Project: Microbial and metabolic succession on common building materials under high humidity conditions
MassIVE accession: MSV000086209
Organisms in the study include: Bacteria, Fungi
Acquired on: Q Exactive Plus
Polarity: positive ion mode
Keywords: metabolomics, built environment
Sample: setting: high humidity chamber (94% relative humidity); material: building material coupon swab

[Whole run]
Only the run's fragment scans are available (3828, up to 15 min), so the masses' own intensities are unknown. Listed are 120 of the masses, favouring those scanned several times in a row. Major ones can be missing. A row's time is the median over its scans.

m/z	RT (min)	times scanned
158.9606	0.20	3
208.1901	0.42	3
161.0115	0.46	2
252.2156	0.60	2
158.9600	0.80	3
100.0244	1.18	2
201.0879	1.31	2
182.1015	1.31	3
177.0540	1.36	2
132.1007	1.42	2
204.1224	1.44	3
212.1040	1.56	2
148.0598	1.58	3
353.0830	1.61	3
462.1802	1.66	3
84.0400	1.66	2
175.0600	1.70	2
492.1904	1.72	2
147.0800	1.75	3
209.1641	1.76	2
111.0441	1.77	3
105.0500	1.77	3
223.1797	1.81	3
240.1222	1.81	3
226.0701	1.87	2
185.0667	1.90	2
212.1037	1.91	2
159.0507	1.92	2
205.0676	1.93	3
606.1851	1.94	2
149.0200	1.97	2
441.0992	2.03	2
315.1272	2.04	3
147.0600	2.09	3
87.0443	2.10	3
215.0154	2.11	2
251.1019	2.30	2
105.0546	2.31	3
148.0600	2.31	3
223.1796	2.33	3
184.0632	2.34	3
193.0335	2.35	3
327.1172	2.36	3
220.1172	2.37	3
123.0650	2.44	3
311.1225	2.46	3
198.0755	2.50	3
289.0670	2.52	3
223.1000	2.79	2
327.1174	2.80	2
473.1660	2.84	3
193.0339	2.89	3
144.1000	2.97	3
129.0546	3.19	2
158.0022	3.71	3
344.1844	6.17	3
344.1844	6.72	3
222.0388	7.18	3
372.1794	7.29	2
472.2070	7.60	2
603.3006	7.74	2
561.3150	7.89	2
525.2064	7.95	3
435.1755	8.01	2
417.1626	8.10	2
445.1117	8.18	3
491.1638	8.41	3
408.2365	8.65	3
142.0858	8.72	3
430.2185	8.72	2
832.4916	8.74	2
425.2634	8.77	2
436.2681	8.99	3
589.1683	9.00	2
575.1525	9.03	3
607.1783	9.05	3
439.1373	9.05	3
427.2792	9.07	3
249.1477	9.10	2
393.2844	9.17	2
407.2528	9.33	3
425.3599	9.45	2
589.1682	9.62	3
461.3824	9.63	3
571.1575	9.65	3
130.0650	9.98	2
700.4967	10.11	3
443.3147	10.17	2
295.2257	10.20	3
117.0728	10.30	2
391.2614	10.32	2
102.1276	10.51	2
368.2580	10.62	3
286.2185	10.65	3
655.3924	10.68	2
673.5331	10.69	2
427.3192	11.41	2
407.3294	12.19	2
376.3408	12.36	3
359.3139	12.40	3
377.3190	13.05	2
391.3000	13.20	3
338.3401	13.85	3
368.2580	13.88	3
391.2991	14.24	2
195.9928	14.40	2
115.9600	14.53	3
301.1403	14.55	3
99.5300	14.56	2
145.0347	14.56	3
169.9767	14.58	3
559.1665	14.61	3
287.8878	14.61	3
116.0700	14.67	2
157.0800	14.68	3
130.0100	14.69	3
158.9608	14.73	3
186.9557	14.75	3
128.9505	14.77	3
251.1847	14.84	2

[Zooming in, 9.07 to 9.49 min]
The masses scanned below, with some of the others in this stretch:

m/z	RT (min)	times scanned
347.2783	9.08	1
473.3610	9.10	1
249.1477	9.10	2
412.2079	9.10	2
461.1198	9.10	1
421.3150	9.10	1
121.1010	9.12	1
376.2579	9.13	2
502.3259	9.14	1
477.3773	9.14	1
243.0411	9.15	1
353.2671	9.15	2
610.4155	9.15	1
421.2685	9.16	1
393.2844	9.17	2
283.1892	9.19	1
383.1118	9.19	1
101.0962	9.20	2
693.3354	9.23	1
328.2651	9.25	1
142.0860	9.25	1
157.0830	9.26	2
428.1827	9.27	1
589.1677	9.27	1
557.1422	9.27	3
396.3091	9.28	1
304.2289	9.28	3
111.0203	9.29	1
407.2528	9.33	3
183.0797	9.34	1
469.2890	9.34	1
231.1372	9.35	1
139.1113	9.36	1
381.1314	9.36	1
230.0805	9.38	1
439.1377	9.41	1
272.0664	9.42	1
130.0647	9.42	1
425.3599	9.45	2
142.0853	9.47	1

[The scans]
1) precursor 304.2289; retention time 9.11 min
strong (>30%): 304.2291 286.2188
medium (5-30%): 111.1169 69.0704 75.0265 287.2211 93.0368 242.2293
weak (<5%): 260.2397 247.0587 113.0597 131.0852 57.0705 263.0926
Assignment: Precursor loses H2O to 286.2188. Low-mass fragments fit 111.1169 C8H15+, 69.0704 C5H9+. Tentative formulas, best first: C16H34NO2S+ 0.47.

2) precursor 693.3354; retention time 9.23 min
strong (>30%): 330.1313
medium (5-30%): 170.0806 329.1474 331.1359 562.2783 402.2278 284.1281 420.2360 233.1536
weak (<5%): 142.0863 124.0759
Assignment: Tentative formulas, best first: C38H49N2O10+ 0.08.

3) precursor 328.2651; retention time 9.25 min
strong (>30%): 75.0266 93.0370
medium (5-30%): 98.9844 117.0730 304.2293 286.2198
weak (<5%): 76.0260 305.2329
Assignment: Ion C19H38NOS+; neutral C19H37NOS, RDBE 2; structure open.
Annotated peaks: m/z 75.0266 C3H7S+; m/z 93.0370 C3H9OS+; m/z 117.0730 C6H13S+; m/z 286.2198 C16H32NOS+ (C3H6 lost)

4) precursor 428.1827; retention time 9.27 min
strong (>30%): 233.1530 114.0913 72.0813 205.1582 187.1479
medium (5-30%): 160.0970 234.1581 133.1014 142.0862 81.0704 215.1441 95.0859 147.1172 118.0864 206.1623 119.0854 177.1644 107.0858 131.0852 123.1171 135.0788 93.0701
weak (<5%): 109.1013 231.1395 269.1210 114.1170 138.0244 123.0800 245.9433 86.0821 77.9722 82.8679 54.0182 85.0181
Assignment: C22H31KNO5+; most likely C22H31NO5 as [M+K]+. No structure assigned. This ion alone may not settle the call. Estimated probability 0.75.
Annotated peaks: m/z 72.0813 C4H10N+; m/z 81.0704 C6H9+; m/z 93.0701 C7H9+; m/z 95.0859 C7H11+; m/z 107.0858 C8H11+; m/z 109.1013 C8H13+; m/z 114.0913 C6H12NO+; m/z 118.0864 C5H12NO2+; m/z 119.0854 C9H11+; m/z 123.0800 C8H11O+; m/z 123.1171 C9H15+; m/z 131.0852 C10H11+; m/z 133.1014 C10H13+; m/z 142.0862 C7H12NO2+; m/z 147.1172 C11H15+; m/z 160.0970 C7H14NO3+; m/z 177.1644 C13H21+; m/z 187.1479 C14H19+; m/z 205.1582 C14H21O+; m/z 233.1530 C15H21O2+

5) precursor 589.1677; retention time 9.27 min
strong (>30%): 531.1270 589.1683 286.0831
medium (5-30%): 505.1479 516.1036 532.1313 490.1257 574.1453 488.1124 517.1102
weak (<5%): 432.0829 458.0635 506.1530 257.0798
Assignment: C32H29O11+; most likely C32H28O11 as [M+H]+. No structure assigned. Estimated probability 0.97. Likely class: Naphthopyrans.
Chance of each structure for C32H28O11 [M+H]+: Aurasperone E, COc1cc(OC)c2c(O)c3c(=O)cc(C)oc3c(-c3c(OC)cc4cc5c(c(O)c4c3OC)C(=O)CC(C)(O)O5)c2c1, p=0.07; Rubasperone F, COc1cc(OC)c2c(O)c3c(=O)cc(C)oc3c(-c3c(OC)cc(OC)c4c(O)c5c(cc34)OC(C)(O)CC5=O)c2c1, p=0.04; 2-hydroxydihydronigerone, COc1cc(OC)c2c(O)c3c(c(-c4c5cc(OC)cc(OC)c5c(O)c5c(=O)cc(C)oc45)c2c1)OC(C)(O)CC3=O, p=0.03; other, p=0.86
Annotated peaks: m/z 286.0831 C16H14O5+•; m/z 490.1257 C27H22O9+•; m/z 505.1479 C28H25O9+ (C4H4O2 lost); m/z 516.1036 C28H20O10+•; m/z 517.1102 C28H21O10+ (C4H8O lost); m/z 531.1270 C29H23O10+ (C3H6O lost); m/z 574.1453 C31H26O11+•; m/z 589.1683 C32H29O11+ (precursor)

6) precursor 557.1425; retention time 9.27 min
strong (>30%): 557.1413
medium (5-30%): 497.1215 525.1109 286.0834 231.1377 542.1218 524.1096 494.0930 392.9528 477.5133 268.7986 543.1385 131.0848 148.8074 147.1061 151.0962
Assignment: Ion formula probably C31H25O10+.

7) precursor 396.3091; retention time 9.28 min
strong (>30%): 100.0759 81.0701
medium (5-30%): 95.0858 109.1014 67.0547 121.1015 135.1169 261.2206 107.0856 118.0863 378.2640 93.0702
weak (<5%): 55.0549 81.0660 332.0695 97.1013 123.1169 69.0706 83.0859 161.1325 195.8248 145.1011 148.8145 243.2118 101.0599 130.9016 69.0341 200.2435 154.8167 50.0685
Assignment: Composition C23H42NO4+; not identified further. Estimated probability 1.00.
Annotated peaks: m/z 55.0549 C4H7+; m/z 67.0547 C5H7+; m/z 81.0701 C6H9+; m/z 93.0702 C7H9+; m/z 95.0858 C7H11+; m/z 100.0759 C5H10NO+; m/z 107.0856 C8H11+; m/z 109.1014 C8H13+; m/z 118.0863 C5H12NO2+; m/z 121.1015 C9H13+; m/z 135.1169 C10H15+; m/z 261.2206 C18H29O+

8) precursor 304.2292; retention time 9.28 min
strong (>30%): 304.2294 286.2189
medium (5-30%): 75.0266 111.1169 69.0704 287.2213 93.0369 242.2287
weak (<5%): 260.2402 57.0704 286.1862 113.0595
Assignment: Precursor loses H2O to 286.2189. Tentative formulas, best first: C16H34NO2S+ 0.58. If right, neutral C16H33NO2S, [M+H]+. Assuming C16H34NO2S+: assigned ions: 286.2189 C16H32NOS+, 260.2402 C15H34NS+, 111.1169 C8H15+, 93.0369 C3H9OS+, 75.0266 C3H7S+, 69.0704 C5H9+.

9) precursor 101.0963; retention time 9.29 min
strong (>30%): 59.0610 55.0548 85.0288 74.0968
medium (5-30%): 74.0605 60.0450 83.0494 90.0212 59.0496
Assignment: Ion formula probably C6H13O+. Much of the strong signal is not assigned to this ion.

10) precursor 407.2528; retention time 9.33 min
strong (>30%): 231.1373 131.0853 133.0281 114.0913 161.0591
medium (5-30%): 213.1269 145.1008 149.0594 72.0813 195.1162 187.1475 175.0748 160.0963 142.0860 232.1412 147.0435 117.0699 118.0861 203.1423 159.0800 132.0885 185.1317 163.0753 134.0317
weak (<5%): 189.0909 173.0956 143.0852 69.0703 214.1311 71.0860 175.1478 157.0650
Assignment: Comes out with scan 4, and the two masses fit one molecule, C22H31NO5, as [M+K]+ there and [M+NH4]+ here. Tentatively Purpuride D, CC(=O)NC(C(=O)OC1CCC(C)(C)C2C=CC3=C(COC3=O)C12C)C(C)C (C22H31NO5, [M+NH4]+). Estimated probability 0.67.
Chance of each structure for C22H31NO5 [M+NH4]+: Purpuride D, CC(=O)NC(C(=O)OC1CCC(C)(C)C2C=CC3=C(COC3=O)C12C)C(C)C, p=0.67; other, p=0.33
Annotated peaks: m/z 69.0703 C5H9+; m/z 72.0813 C4H10N+; m/z 114.0913 C6H12NO+; m/z 117.0699 C9H9+; m/z 118.0861 C5H12NO2+; m/z 131.0853 C10H11+; m/z 133.0281 C8H5O2+; m/z 142.0860 C7H12NO2+; m/z 143.0852 C11H11+; m/z 145.1008 C11H13+; m/z 147.0435 C9H7O2+; m/z 149.0594 C9H9O2+; m/z 159.0800 C11H11O+; m/z 160.0963 C7H14NO3+; m/z 161.0591 C10H9O2+; m/z 163.0753 C10H11O2+; m/z 173.0956 C12H13O+; m/z 175.0748 C11H11O2+; m/z 185.1317 C14H17+; m/z 187.1475 C14H19+; m/z 189.0909 C12H13O2+; m/z 195.1162 C15H15+; m/z 203.1423 C14H19O+; m/z 213.1269 C15H17O+; m/z 231.1373 C15H19O2+

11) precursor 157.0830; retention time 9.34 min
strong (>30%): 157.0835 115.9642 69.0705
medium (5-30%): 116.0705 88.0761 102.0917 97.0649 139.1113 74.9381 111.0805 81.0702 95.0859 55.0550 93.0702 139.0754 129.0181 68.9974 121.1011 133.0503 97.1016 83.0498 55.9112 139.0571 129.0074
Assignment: Ion formula probably C6H14NaO3+. This ion alone may not settle the call. Much of the strong signal is not assigned to this ion.

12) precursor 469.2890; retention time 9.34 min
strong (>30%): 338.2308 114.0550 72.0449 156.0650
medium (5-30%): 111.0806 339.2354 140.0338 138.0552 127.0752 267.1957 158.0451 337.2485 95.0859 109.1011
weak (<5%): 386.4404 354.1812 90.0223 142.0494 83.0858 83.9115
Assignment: Ion formula probably C24H41N2O7+. Estimated probability 0.51.
Annotated peaks: m/z 72.0449 C3H6NO+; m/z 95.0859 C7H11+; m/z 109.1011 C8H13+; m/z 111.0806 C7H11O+; m/z 114.0550 C5H8NO2+; m/z 127.0752 C7H11O2+; m/z 138.0552 C7H8NO2+; m/z 140.0338 C6H6NO3+; m/z 142.0494 C6H8NO3+; m/z 156.0650 C7H10NO3+; m/z 158.0451 C6H8NO4+; m/z 267.1957 C16H27O3+; m/z 337.2485 C19H33N2O3+; m/z 338.2308 C19H32NO4+

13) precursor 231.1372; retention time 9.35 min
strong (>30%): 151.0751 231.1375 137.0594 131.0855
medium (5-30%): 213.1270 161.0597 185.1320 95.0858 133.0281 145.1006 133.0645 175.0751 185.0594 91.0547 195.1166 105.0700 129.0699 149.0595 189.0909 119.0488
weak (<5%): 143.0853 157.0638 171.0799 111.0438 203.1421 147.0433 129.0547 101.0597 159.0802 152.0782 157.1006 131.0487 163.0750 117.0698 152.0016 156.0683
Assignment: Composition C15H19O2+; not identified further. Estimated probability 1.00.
Annotated peaks: m/z 91.0547 C7H7+; m/z 95.0858 C7H11+; m/z 105.0700 C8H9+; m/z 111.0438 C6H7O2+; m/z 119.0488 C8H7O+; m/z 129.0699 C10H9+; m/z 131.0855 C10H11+; m/z 133.0281 C8H5O2+ (C7H14 lost); m/z 133.0645 C9H9O+ (C6H10O lost); m/z 137.0594 C8H9O2+ (C7H10 lost); m/z 143.0853 C11H11+ (C4H8O2 lost); m/z 145.1006 C11H13+ (C4H6O2 lost); m/z 149.0595 C9H9O2+ (C6H10 lost); m/z 151.0751 C9H11O2+ (C6H8 lost); m/z 157.0638 C11H9O+ (C4H10O lost); m/z 161.0597 C10H9O2+ (C5H10 lost); m/z 171.0799 C12H11O+ (C3H8O lost); m/z 175.0751 C11H11O2+ (C4H8 lost); m/z 185.1320 C14H17+ (CH2O2 lost); m/z 189.0909 C12H13O2+ (C3H6 lost); m/z 195.1166 C15H15+ (2 H2O lost); m/z 203.1421 C14H19O+ (CO lost); m/z 213.1270 C15H17O+ (H2O lost); m/z 231.1375 C15H19O2+ (precursor)

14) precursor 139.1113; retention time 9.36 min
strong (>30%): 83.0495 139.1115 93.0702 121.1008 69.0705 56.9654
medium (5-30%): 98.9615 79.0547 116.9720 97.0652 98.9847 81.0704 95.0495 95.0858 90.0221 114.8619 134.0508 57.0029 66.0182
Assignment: Composition C9H15O+; not identified further. Estimated probability 1.00.
Annotated peaks: m/z 69.0705 C5H9+ (C4H6O lost); m/z 79.0547 C6H7+ (C3H8O lost); m/z 81.0704 C6H9+ (C3H6O lost); m/z 83.0495 C5H7O+ (C4H8 lost); m/z 93.0702 C7H9+ (C2H6O lost); m/z 95.0495 C6H7O+ (C3H8 lost); m/z 95.0858 C7H11+ (C2H4O lost); m/z 97.0652 C6H9O+ (C3H6 lost); m/z 121.1008 C9H13+ (H2O lost); m/z 139.1115 C9H15O+ (precursor)

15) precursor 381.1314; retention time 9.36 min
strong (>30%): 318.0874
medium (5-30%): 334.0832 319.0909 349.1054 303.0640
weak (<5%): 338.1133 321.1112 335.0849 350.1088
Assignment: Ion formula probably C22H21O6+. Estimated probability 0.58.
Annotated peaks: m/z 303.0640 C19H11O4+; m/z 318.0874 C20H14O4+•; m/z 334.0832 C20H14O5+•; m/z 349.1054 C21H17O5+ (CH4O lost)

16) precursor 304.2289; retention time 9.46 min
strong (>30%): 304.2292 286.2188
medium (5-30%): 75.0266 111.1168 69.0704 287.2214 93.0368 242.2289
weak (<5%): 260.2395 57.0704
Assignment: Precursor loses H2O to 286.2188. Low-mass fragments fit 111.1168 C8H15+, 69.0704 C5H9+. Tentative formulas, best first: C16H34NO2S+ 0.44.

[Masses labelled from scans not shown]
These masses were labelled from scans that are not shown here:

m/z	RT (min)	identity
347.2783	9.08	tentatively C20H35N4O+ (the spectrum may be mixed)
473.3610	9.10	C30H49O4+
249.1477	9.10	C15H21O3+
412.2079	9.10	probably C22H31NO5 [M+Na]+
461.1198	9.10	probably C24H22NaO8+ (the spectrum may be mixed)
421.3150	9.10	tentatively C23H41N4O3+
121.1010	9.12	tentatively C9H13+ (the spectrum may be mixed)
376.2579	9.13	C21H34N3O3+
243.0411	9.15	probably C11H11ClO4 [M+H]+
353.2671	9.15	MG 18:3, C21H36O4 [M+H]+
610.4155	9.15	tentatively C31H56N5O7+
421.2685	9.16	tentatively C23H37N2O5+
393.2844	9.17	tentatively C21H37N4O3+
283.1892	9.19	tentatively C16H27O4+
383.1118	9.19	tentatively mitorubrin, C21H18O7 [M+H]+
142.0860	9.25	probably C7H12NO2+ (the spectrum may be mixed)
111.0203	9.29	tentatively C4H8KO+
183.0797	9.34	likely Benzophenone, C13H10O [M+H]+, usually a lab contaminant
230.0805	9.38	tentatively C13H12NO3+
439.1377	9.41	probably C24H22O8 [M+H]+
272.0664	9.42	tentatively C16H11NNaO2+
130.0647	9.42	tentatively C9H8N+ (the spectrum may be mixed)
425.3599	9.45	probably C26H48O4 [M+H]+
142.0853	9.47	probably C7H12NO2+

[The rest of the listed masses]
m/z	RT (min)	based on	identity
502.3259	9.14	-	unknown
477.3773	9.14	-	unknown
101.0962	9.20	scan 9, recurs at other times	tentatively C6H13O+ (the spectrum may be mixed) (perhaps background, or a peak's tail)
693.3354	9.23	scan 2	unknown
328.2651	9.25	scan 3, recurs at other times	C19H38NOS+ (perhaps background, or a peak's tail)
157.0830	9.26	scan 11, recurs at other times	tentatively C6H14NaO3+ (the spectrum may be mixed) (perhaps background, or a peak's tail)
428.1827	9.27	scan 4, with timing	probably [M+K]+ of the molecule that gives 407.2528 (tentatively Purpuride D)
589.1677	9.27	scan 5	probably C32H28O11 [M+H]+
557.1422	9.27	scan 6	tentatively C31H25O10+
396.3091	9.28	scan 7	C23H42NO4+
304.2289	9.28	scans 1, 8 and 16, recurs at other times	unknown (perhaps background, or a peak's tail)
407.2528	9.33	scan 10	tentatively Purpuride D, C22H31NO5 [M+NH4]+
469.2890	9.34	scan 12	tentatively C24H41N2O7+
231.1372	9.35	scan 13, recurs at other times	C15H19O2+ (perhaps background, or a peak's tail)
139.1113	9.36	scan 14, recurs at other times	C9H15O+ (perhaps background, or a peak's tail)
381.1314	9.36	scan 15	tentatively C22H21O6+

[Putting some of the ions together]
- At 9.33 min, 2 masses probably come from one molecule, tentatively Purpuride D (C22H31NO5): 407.2528 [M+NH4]+ and 428.1827 [M+K]+.